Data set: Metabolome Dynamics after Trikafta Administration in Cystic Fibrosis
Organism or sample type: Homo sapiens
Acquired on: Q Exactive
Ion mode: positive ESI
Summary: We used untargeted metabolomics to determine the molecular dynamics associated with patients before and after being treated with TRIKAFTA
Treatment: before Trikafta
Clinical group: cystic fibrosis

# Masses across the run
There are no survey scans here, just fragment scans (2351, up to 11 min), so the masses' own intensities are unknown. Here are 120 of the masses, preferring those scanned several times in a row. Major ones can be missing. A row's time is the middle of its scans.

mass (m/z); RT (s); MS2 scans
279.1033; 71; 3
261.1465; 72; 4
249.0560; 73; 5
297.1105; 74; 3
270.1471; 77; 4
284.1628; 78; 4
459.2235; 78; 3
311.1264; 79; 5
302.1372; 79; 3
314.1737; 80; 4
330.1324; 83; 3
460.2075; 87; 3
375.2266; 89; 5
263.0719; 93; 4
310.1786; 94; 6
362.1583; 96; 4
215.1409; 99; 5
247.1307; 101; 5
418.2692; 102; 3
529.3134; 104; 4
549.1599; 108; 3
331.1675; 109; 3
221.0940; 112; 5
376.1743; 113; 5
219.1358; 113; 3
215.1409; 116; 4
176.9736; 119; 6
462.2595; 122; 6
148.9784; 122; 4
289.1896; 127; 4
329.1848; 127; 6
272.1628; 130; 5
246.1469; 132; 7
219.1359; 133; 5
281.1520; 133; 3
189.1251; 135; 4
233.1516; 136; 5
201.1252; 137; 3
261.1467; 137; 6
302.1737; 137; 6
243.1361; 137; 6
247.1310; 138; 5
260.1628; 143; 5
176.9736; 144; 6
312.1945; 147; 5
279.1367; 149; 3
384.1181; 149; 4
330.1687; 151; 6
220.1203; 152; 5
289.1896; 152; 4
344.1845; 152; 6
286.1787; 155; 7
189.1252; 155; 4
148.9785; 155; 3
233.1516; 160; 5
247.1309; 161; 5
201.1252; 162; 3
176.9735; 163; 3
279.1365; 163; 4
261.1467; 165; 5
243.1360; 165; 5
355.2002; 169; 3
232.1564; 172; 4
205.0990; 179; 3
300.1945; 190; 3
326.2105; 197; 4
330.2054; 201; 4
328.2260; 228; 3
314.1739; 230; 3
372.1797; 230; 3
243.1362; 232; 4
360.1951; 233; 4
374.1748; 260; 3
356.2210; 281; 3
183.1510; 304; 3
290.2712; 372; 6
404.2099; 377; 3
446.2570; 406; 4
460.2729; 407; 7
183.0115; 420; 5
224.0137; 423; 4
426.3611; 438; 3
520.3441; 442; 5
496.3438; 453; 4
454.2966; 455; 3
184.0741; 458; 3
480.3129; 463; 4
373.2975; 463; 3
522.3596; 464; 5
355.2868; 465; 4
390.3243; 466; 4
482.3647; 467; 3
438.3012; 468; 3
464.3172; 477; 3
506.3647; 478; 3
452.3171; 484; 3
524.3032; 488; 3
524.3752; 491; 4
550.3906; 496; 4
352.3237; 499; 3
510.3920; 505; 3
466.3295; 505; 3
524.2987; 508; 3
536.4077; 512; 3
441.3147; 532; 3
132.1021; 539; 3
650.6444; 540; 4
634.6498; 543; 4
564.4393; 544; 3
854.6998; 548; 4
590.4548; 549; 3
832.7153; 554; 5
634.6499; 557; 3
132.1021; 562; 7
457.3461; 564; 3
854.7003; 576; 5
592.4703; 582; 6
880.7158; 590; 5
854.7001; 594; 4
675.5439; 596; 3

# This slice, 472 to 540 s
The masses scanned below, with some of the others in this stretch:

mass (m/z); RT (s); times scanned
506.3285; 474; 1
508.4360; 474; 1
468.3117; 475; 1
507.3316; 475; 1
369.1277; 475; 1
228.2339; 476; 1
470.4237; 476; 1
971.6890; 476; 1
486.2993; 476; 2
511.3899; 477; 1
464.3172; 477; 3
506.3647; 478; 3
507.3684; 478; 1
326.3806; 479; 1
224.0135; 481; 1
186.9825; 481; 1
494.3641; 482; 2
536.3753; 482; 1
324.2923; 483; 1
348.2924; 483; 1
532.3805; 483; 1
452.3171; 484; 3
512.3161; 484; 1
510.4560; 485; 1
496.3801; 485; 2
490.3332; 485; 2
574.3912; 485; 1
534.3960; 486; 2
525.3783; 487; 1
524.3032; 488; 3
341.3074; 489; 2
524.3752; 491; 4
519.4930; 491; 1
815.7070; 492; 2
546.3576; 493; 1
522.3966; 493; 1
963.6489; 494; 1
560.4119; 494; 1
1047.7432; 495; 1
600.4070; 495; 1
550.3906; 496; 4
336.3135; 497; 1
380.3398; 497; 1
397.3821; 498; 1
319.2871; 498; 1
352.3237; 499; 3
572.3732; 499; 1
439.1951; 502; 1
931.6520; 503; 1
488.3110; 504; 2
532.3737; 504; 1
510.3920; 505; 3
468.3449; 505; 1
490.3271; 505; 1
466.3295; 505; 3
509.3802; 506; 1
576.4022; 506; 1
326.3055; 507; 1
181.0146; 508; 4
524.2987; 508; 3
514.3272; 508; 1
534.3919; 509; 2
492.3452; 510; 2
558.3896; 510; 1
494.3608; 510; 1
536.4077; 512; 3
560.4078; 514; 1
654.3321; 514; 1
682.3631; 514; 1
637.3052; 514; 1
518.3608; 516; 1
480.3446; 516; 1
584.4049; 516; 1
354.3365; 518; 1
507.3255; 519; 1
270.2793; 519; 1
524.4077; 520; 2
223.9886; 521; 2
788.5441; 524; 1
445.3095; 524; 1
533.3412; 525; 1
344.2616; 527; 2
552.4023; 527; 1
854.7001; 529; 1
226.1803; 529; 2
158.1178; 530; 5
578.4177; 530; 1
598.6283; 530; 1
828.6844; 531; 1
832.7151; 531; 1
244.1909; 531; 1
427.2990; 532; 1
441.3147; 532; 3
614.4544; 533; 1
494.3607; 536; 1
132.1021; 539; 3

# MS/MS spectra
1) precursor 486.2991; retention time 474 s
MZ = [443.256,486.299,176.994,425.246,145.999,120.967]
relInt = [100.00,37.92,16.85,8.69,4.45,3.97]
Likely the lipid LPE O-18:2 (C23H46NO6P, [M+Na]+).
Peak assignments: 486.299: C23H46NNaO6P+ (precursor) | 443.256: C21H41NaO6P+ (C2H5N lost) | 425.246: C21H39NaO5P+ (C2H7NO lost) | 176.994: C3H7NaO5P+ | 145.999: C2H6NNaO3P+

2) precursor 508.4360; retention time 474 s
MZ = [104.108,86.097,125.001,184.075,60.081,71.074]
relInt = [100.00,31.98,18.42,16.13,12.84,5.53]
Low-mass fragments fit 104.108 C5H14NO+, 86.097 C5H12N+, 60.081 C3H10N+. Often a marker: 104.108 (choline); isomers are possible. No confident formula. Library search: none.

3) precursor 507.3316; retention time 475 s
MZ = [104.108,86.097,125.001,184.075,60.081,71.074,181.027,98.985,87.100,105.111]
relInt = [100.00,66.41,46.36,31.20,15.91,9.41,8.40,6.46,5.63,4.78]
Tentatively the lipid LPC 17:2 (C25H48NO7P, [M+H]+). The selected precursor is its M+1 isotope peak.

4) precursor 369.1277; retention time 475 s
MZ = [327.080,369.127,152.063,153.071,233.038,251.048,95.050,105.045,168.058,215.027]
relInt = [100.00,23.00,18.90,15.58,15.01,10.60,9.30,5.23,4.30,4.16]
Tentatively diphenyl (4-propan-2-ylphenyl) phosphate, CC(C)c1ccc(OP(=O)(Oc2ccccc2)Oc2ccccc2)cc1 or a related isomer (C21H21O4P, [M+H]+). Class: Organic phosphoric acids and derivatives.
Peak assignments: 369.127: C21H22O4P+ (precursor) | 327.080: C18H16O4P+ (C3H6 lost) | 251.048: C12H12O4P+ | 233.038: C12H10O3P+ | 153.071: C12H9+ | 152.063: C12H8+• | 95.050: C6H7O+

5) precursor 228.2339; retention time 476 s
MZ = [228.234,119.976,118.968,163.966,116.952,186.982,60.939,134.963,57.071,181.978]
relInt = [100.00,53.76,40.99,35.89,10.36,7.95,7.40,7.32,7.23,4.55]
Reads as inorganic or metal-containing ion.

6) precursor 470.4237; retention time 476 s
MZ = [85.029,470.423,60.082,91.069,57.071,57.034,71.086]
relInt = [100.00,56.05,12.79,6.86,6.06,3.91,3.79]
Composition C28H56NO4+; not identified further. Class: Fatty Acyls.
Peak assignments: 470.423: C28H56NO4+ (precursor) | 85.029: C4H5O2+ | 60.082: C3H10N+ | 57.071: C4H9+

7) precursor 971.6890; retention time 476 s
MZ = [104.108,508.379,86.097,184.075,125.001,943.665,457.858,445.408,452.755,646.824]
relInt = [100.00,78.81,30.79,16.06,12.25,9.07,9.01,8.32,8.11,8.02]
Low-mass fragments fit 104.108 C5H14NO+, 86.097 C5H12N+. Often a marker: 104.108 (choline); isomers are possible. No confident formula. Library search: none.

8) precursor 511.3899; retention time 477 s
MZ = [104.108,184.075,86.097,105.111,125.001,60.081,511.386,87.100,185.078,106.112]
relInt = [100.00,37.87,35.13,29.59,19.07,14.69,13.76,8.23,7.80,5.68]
Low-mass fragments fit 104.108 C5H14NO+, 86.097 C5H12N+, 60.081 C3H10N+. Often a marker: 104.108 (choline); isomers are possible. No confident formula. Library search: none.

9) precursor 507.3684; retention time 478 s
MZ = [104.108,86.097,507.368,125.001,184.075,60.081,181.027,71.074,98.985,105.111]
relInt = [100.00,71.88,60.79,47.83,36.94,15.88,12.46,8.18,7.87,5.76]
Likely the lipid LPC O-18:2 (C26H52NO6P, [M+H]+). The selected precursor is its M+1 isotope peak.

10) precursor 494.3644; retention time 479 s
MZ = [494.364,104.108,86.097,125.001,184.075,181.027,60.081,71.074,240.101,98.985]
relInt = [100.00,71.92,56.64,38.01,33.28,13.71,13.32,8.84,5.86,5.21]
[M+H]+ of LPC O-17:1, C25H52NO6P.
Peak assignments: 494.364: C25H53NO6P+ (precursor) | 240.101: C8H19NO5P+ | 184.075: C5H15NO4P+ | 181.027: C5H10O5P+ | 125.001: C2H6O4P+ | 104.108: C5H14NO+ | 98.985: H4O4P+ | 86.097: C5H12N+ | 60.081: C3H10N+

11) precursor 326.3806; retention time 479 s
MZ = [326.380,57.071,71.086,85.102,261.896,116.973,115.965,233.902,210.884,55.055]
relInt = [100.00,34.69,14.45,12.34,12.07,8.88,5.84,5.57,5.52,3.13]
Ion formula probably C22H48N+. Class: Organonitrogen compounds.
Peak assignments: 326.380: C22H48N+ (precursor) | 85.102: C6H13+ | 71.086: C5H11+ | 57.071: C4H9+ | 55.055: C4H7+

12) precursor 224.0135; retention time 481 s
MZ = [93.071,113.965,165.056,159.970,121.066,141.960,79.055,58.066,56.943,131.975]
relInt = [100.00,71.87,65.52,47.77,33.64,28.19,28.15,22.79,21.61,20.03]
Reads as inorganic or metal-containing ion. A better scan would help confirm this.

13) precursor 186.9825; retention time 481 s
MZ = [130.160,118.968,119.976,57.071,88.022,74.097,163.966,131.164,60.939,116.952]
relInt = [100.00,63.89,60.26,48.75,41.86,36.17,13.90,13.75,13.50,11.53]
No confident formula. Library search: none.

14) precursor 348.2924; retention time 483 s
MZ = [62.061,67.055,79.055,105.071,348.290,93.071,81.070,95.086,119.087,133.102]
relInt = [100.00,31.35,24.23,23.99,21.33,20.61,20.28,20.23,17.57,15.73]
Fragments are those of a N-acylethanolamine. Mass fits NAE 20:4, C22H37NO2, as [M+H]+.
Peak assignments: 348.290: C22H38NO2+ (precursor) | 133.102: C10H13+ | 119.087: C9H11+ | 105.071: C8H9+ | 95.086: C7H11+ | 93.071: C7H9+ | 81.070: C6H9+ | 79.055: C6H7+ | 67.055: C5H7+ | 62.061: C2H8NO+

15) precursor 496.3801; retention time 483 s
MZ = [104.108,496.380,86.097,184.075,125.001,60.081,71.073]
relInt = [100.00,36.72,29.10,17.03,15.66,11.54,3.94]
Tentatively the lipid LPC O-17:0 (C25H54NO6P, [M+H]+).
Peak assignments: 496.380: C25H55NO6P+ (precursor) | 184.075: C5H15NO4P+ | 125.001: C2H6O4P+ | 104.108: C5H14NO+ | 86.097: C5H12N+ | 60.081: C3H10N+

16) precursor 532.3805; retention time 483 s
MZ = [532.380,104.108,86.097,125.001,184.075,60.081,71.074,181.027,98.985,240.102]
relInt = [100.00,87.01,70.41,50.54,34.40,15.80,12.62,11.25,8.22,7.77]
Tentatively the lipid LPC O-20:3 (C28H54NO6P, [M+H]+).
Peak assignments: 532.380: C28H55NO6P+ (precursor) | 240.102: C8H19NO5P+ | 184.075: C5H15NO4P+ | 181.027: C5H10O5P+ | 125.001: C2H6O4P+ | 104.108: C5H14NO+ | 98.985: H4O4P+ | 86.097: C5H12N+ | 60.081: C3H10N+

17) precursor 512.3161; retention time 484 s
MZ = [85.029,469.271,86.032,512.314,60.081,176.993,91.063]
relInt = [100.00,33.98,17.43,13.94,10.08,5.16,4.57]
Ion C25H48NNaO6P+, likely [M+Na]+ of C25H48NO6P; structure open. A better scan would help confirm this.
Peak assignments: 512.314: C25H48NNaO6P+ (precursor) | 469.271: C23H43NaO6P+ (C2H5N lost) | 176.993: C3H7NaO5P+ | 85.029: C4H5O2+ | 60.081: C3H10N+
Candidates for C25H48NO6P [M+Na]+, with the chance of each: 0.42 CCCCCCCCC=CCCCCCCCCC#COCC(O)COP(=O)(O)OCCN | 0.58 something else

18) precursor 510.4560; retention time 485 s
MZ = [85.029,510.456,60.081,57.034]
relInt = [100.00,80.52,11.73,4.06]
Composition C31H60NO4+; not identified further. Class: Fatty Acyls.
Peak assignments: 510.456: C31H60NO4+ (precursor) | 85.029: C4H5O2+ | 60.081: C3H10N+ | 57.034: C3H5O+

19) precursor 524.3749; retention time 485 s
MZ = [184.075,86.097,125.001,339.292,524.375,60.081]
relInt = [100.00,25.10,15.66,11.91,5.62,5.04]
Lipid: LPC 18:0 (C26H54NO7P, [M+H]+).
Peak assignments: 524.375: C26H55NO7P+ (precursor) | 339.292: C21H39O3+ | 184.075: C5H15NO4P+ | 125.001: C2H6O4P+ | 86.097: C5H12N+ | 60.081: C3H10N+

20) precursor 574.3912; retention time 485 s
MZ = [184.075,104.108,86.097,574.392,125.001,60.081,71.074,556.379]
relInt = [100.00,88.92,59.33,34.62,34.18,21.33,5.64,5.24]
lysophosphatidylcholine; LPC 22:3; C30H56NO7P; [M+H]+.
Peak assignments: 574.392: C30H57NO7P+ (precursor) | 556.379: C30H55NO6P+ (H2O lost) | 184.075: C5H15NO4P+ | 125.001: C2H6O4P+ | 104.108: C5H14NO+ | 86.097: C5H12N+ | 60.081: C3H10N+

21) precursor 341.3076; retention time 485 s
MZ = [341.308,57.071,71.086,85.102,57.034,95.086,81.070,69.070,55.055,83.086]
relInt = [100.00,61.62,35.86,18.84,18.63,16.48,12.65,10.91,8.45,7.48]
Composition C21H41O3+; not identified further. Class: Glycerolipids.
Peak assignments: 341.308: C21H41O3+ (precursor) | 95.086: C7H11+ | 85.102: C6H13+ | 83.086: C6H11+ | 81.070: C6H9+ | 71.086: C5H11+ | 69.070: C5H9+ | 57.071: C4H9+ | 57.034: C3H5O+ | 55.055: C4H7+

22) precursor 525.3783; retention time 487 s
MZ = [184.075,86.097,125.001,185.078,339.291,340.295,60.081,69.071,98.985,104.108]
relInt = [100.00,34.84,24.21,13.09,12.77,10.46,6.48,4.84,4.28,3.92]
Composition C26H55NO7P+; not identified further. Class: Glycerophospholipids. The selected precursor is its M+1 isotope peak.

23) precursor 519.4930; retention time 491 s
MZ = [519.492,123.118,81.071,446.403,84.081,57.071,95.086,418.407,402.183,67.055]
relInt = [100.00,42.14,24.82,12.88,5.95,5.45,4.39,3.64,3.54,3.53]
Composition C33H63N2O2+; not identified further.
Peak assignments: 519.492: C33H63N2O2+ (precursor) | 446.403: C29H52NO2+ (C4H11N lost) | 418.407: C28H52NO+ | 123.118: C9H15+ | 95.086: C7H11+ | 84.081: C5H10N+ | 81.071: C6H9+ | 67.055: C5H7+ | 57.071: C4H9+

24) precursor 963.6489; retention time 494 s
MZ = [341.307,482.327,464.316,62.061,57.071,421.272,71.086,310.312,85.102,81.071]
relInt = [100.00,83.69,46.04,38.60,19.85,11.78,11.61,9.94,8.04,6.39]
Composition C46H97N2O14P2+; not identified further.
Peak assignments: 482.327: C23H49NO7P+ | 464.316: C23H47NO6P+ | 421.272: C23H37N2O5+ | 341.307: C21H41O3+ | 310.312: C20H40NO+ | 85.102: C6H13+ | 81.071: C6H9+ | 71.086: C5H11+ | 62.061: C2H8NO+ | 57.071: C4H9+

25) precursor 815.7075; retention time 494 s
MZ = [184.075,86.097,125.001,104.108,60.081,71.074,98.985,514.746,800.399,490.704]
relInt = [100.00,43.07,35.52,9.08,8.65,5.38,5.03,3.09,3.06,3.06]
[M+H]+ of SM 42:1;O2, C47H95N2O6P (rule-based lipid annotation).
Peak assignments: 184.075: C5H15NO4P+ | 125.001: C2H6O4P+ | 104.108: C5H14NO+ | 98.985: H4O4P+ | 86.097: C5H12N+ | 60.081: C3H10N+

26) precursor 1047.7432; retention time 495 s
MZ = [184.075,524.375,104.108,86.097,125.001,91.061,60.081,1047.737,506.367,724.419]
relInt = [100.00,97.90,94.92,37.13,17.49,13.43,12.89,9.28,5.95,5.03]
Elutes with scan 19, and the two masses fit one molecule, C26H54NO7P, as [M+H]+ there and [2M+H]+ here. That would make the ion C52H109N2O14P2+.
Peak assignments: 1047.737: C52H109N2O14P2+ (precursor) | 506.367: C33H48NO3+ | 184.075: C5H15NO4P+ | 125.001: C2H6O4P+ | 104.108: C5H14NO+ | 86.097: C5H12N+ | 60.081: C3H10N+

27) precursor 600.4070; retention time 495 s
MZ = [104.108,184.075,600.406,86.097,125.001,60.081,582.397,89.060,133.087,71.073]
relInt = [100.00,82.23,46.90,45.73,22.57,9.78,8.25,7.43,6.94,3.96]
LPC 24:4, C32H58NO7P, [M+H]+; lysophosphatidylcholine by its class-specific fragments.
Peak assignments: 600.406: C32H59NO7P+ (precursor) | 582.397: C32H57NO6P+ (H2O lost) | 184.075: C5H15NO4P+ | 125.001: C2H6O4P+ | 104.108: C5H14NO+ | 86.097: C5H12N+ | 60.081: C3H10N+

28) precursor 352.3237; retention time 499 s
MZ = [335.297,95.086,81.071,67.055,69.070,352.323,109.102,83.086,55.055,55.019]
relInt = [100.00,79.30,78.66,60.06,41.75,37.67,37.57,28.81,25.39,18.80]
Composition C22H42NO2+; not identified further. Class: Fatty Acyls.
Peak assignments: 352.323: C22H42NO2+ (precursor) | 335.297: C22H39O2+ (NH3 lost) | 109.102: C8H13+ | 95.086: C7H11+ | 83.086: C6H11+ | 81.071: C6H9+ | 69.070: C5H9+ | 67.055: C5H7+ | 55.055: C4H7+ | 55.019: C3H3O+

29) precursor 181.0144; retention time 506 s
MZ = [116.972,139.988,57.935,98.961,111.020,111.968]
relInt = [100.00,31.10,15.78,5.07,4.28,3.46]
Reads as inorganic or metal-containing ion.

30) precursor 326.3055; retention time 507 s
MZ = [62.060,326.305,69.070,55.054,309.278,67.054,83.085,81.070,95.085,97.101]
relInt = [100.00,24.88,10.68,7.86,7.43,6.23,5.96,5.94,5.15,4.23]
Low-mass fragments fit 69.070 C5H9+, 67.054 C5H7+, 62.060 C2H8NO+, 55.054 C4H7+. No confident formula. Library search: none.

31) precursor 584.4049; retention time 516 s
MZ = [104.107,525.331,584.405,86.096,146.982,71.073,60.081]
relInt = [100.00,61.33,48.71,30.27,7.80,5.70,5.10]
Losses from the precursor: C3H9N to 525.331. Low-mass fragments fit 60.081 C3H10N+. No confident formula. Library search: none.

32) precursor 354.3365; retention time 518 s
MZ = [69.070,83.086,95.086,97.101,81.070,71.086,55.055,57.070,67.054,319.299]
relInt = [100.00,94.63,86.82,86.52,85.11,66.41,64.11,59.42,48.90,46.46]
Losses from the precursor: H2O + NH3 to 319.299. Low-mass fragments fit 71.086 C5H11+, 69.070 C5H9+, 67.054 C5H7+, 57.070 C4H9+, 55.055 C4H7+. No confident formula. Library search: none.

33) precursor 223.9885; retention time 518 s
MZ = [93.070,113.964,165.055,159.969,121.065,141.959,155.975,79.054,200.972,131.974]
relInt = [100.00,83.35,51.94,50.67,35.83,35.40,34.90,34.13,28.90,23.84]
Reads as inorganic or metal-containing ion.

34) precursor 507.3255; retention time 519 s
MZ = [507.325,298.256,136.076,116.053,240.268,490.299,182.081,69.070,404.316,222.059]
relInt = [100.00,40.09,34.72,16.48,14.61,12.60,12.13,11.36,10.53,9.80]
Ion formula probably C31H43N2O4+.
Peak assignments: 507.325: C31H43N2O4+ (precursor) | 490.299: C31H40NO4+ (NH3 lost) | 298.256: C21H32N+ | 136.076: C8H10NO+ | 69.070: C5H9+

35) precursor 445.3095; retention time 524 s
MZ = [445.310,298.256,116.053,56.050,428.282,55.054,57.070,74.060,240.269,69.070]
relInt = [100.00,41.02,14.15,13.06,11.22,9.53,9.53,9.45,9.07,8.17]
Ion formula probably C26H41N2O4+.
Peak assignments: 445.310: C26H41N2O4+ (precursor) | 428.282: C26H38NO4+ (NH3 lost) | 298.256: C21H32N+ | 74.060: C3H8NO+ | 69.070: C5H9+ | 57.070: C4H9+ | 56.050: C3H6N+ | 55.054: C4H7+

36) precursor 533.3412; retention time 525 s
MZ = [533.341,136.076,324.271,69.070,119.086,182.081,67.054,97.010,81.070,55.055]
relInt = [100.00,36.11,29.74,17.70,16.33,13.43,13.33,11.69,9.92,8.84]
Low-mass fragments fit 81.070 C6H9+, 69.070 C5H9+, 67.054 C5H7+, 55.055 C4H7+. No confident formula. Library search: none.

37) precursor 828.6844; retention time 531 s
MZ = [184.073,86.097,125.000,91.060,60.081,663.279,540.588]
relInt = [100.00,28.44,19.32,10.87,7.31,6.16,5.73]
Low-mass fragments fit 86.097 C5H12N+, 60.081 C3H10N+. No confident formula. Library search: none.

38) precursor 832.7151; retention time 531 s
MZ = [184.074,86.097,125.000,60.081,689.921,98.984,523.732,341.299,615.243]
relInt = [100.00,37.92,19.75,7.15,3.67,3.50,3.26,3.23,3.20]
Tentatively the lipid PC O-40:1 (C48H96NO7P, [M+H]+). The selected precursor is its M+2 isotope peak.

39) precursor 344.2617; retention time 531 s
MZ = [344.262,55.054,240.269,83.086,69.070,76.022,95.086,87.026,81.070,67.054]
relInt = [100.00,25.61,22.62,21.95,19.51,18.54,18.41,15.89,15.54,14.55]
Low-mass fragments fit 69.070 C5H9+, 67.054 C5H7+, 55.054 C4H7+. No confident formula. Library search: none.

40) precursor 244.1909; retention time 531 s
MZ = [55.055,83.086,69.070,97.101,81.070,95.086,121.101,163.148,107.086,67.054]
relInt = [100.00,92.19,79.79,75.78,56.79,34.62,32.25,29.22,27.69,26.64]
Low-mass fragments fit 81.070 C6H9+, 69.070 C5H9+, 67.054 C5H7+, 55.055 C4H7+. No confident formula. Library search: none.

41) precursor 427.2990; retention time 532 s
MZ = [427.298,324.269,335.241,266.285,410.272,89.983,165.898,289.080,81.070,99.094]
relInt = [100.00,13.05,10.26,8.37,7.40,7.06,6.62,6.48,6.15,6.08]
Ion formula probably C26H39N2O3+.

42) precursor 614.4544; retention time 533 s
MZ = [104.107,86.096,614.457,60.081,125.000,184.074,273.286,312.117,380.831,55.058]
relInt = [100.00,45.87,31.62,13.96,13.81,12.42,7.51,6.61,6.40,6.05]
Ion formula probably C32H66NNaO6P+. A better scan would help confirm this.
Peak assignments: 614.457: C32H66NNaO6P+ (precursor) | 104.107: C5H14NO+ | 86.096: C5H12N+ | 60.081: C3H10N+

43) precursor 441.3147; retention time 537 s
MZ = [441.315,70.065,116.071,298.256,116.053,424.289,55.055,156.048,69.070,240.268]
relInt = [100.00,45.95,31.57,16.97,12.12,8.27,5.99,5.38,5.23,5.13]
Ion formula probably C27H41N2O3+.
Peak assignments: 441.315: C27H41N2O3+ (precursor) | 424.289: C27H38NO3+ (NH3 lost) | 298.256: C21H32N+ | 116.071: C5H10NO2+ | 70.065: C4H8N+ | 69.070: C5H9+ | 55.055: C4H7+

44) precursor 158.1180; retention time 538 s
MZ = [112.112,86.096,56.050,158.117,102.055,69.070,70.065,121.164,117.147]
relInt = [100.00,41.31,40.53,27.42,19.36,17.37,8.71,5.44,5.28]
Ion C8H16NO2+, likely [M+H]+ of C8H15NO2; structure open.
Peak assignments: 158.117: C8H16NO2+ (precursor) | 112.112: C7H14N+ (CH2O2 lost) | 102.055: C4H8NO2+ (C4H8 lost) | 86.096: C5H12N+ (C3H4O2 lost) | 70.065: C4H8N+ (C4H8O2 lost) | 69.070: C5H9+ (C3H7NO2 lost) | 56.050: C3H6N+
Candidates for C8H15NO2 [M+H]+, with the chance of each: 0.13 2-(ethenylamino)-4-methylpentanoic acid, C=CNC(CC(C)C)C(=O)O | 0.04 2-methyl-4-(2-methylpropyl)-1,3-oxazolidin-5-one, CC(C)CC1NC(C)OC1=O | 0.83 something else

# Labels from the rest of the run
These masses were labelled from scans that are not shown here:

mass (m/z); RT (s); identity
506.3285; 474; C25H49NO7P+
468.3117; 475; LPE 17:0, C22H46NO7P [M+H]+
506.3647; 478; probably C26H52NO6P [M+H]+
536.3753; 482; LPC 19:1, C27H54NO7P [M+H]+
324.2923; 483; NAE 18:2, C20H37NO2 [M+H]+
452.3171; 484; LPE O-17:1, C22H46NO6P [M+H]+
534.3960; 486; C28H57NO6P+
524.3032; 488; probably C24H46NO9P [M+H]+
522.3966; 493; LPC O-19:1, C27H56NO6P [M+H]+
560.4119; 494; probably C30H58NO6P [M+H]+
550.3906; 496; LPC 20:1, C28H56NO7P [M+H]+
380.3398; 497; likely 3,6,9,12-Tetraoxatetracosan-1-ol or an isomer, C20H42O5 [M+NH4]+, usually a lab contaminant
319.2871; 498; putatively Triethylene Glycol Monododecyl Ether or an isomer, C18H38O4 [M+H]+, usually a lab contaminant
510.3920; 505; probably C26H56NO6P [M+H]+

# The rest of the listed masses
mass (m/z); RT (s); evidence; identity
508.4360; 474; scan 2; unassigned
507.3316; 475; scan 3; perhaps an isotope peak of C25H49NO7P+
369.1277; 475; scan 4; tentatively diphenyl (4-propan-2-ylphenyl) phosphate or an isomer, C21H21O4P [M+H]+, usually a lab contaminant
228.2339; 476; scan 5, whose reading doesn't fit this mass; unassigned
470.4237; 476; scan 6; C28H56NO4+
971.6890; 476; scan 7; unassigned
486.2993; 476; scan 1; likely LPE O-18:2, C23H46NO6P [M+Na]+
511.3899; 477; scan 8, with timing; probably [M+NH4]+ of the molecule that gives 494.3641 (LPC O-17:1)
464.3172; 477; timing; probably [M+H]+ of the molecule that gives 486.2993 (likely LPE O-18:2)
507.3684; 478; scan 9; perhaps an isotope peak of C26H53NO6P+
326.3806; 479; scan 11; tentatively C22H48N+
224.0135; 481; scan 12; probably an inorganic or metal-containing ion
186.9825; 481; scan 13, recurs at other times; unassigned (perhaps background, or a peak's tail)
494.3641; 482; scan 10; LPC O-17:1, C25H52NO6P [M+H]+
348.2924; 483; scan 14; NAE 20:4, C22H37NO2 [M+H]+
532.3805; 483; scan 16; tentatively LPC O-20:3, C28H54NO6P [M+H]+
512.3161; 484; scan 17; probably C25H48NO6P [M+Na]+
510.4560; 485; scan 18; C31H60NO4+
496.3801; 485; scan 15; tentatively LPC O-17:0, C25H54NO6P [M+H]+
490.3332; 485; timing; probably [M+H]+ of the molecule that gives 512.3161 (C25H48NO6P)
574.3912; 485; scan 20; LPC 22:3, C30H56NO7P [M+H]+
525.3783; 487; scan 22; perhaps an isotope peak of C26H55NO7P+
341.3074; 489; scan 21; C21H41O3+
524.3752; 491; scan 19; LPC 18:0, C26H54NO7P [M+H]+
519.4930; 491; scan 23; C33H63N2O2+
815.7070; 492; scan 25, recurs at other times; SM 42:1;O2, C47H95N2O6P [M+H]+ (perhaps background, or a peak's tail)
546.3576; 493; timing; probably [M+Na]+ of the molecule that gives 524.3752 (LPC 18:0)
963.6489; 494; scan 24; C46H97N2O14P2+
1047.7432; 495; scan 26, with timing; probably [2M+H]+ of the molecule that gives 524.3752 (LPC 18:0)
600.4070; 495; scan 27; LPC 24:4, C32H58NO7P [M+H]+
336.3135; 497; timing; probably [M+NH4]+ of the molecule that gives 319.2871 (putatively Triethylene Glycol Monododecyl Ether or an isomer), usually a lab contaminant
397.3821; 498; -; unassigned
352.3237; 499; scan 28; C22H42NO2+
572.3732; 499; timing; probably [M+Na]+ of the molecule that gives 550.3906 (LPC 20:1)
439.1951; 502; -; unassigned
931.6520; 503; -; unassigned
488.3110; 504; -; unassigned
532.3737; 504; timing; probably [M+Na]+ of the molecule that gives 510.3920 (C26H56NO6P)
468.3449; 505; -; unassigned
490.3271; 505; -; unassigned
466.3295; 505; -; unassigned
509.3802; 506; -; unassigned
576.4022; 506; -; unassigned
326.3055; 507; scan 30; unassigned
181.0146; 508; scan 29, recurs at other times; probably an inorganic or metal-containing ion (perhaps background, or a peak's tail)
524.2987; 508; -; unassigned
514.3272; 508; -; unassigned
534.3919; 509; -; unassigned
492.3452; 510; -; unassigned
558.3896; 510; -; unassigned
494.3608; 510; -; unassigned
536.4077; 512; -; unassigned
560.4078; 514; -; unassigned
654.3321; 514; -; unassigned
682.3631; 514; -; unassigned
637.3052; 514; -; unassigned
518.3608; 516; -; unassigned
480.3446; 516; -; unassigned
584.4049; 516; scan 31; unassigned
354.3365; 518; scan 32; unassigned
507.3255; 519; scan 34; tentatively C31H43N2O4+
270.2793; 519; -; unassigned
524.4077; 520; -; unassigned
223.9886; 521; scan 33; probably an inorganic or metal-containing ion
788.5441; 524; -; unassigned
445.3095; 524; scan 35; tentatively C26H41N2O4+
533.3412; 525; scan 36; unassigned
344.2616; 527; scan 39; unassigned
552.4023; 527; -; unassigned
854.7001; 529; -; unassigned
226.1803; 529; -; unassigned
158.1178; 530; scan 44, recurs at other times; probably C8H15NO2 [M+H]+ (perhaps background, or a peak's tail)
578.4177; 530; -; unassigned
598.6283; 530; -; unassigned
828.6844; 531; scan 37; unassigned
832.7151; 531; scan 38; perhaps an isotope peak of C48H97NO7P+
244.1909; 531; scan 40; unassigned
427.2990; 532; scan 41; tentatively C26H39N2O3+
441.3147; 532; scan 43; tentatively C27H41N2O3+
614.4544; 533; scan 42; tentatively C32H66NNaO6P+
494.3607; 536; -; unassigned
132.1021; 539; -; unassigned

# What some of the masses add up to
- At 476 s, 2 masses probably come from one molecule, likely LPE O-18:2 (C23H46NO6P): 486.2993 [M+Na]+ and 464.3172 [M+H]+.
- At 482 s, 2 masses probably come from one molecule, LPC O-17:1 (C25H52NO6P): 494.3641 [M+H]+ and 511.3899 [M+NH4]+.
- At 484 s, 2 masses probably come from one molecule, C25H48NO6P: 512.3161 [M+Na]+ and 490.3332 [M+H]+.
- At 491 s, 3 masses probably come from one molecule, LPC 18:0 (C26H54NO7P): 524.3752 [M+H]+, 546.3576 [M+Na]+ and 1047.7432 [2M+H]+.
- At 496 s, 2 masses probably come from one molecule, LPC 20:1 (C28H56NO7P): 550.3906 [M+H]+ and 572.3732 [M+Na]+.
- At 498 s, 2 masses probably come from one molecule, putatively Triethylene Glycol Monododecyl Ether or an isomer (C18H38O4), usually a lab contaminant: 319.2871 [M+H]+ and 336.3135 [M+NH4]+.
- At 505 s, 2 masses probably come from one molecule, C26H56NO6P: 510.3920 [M+H]+ and 532.3737 [M+Na]+.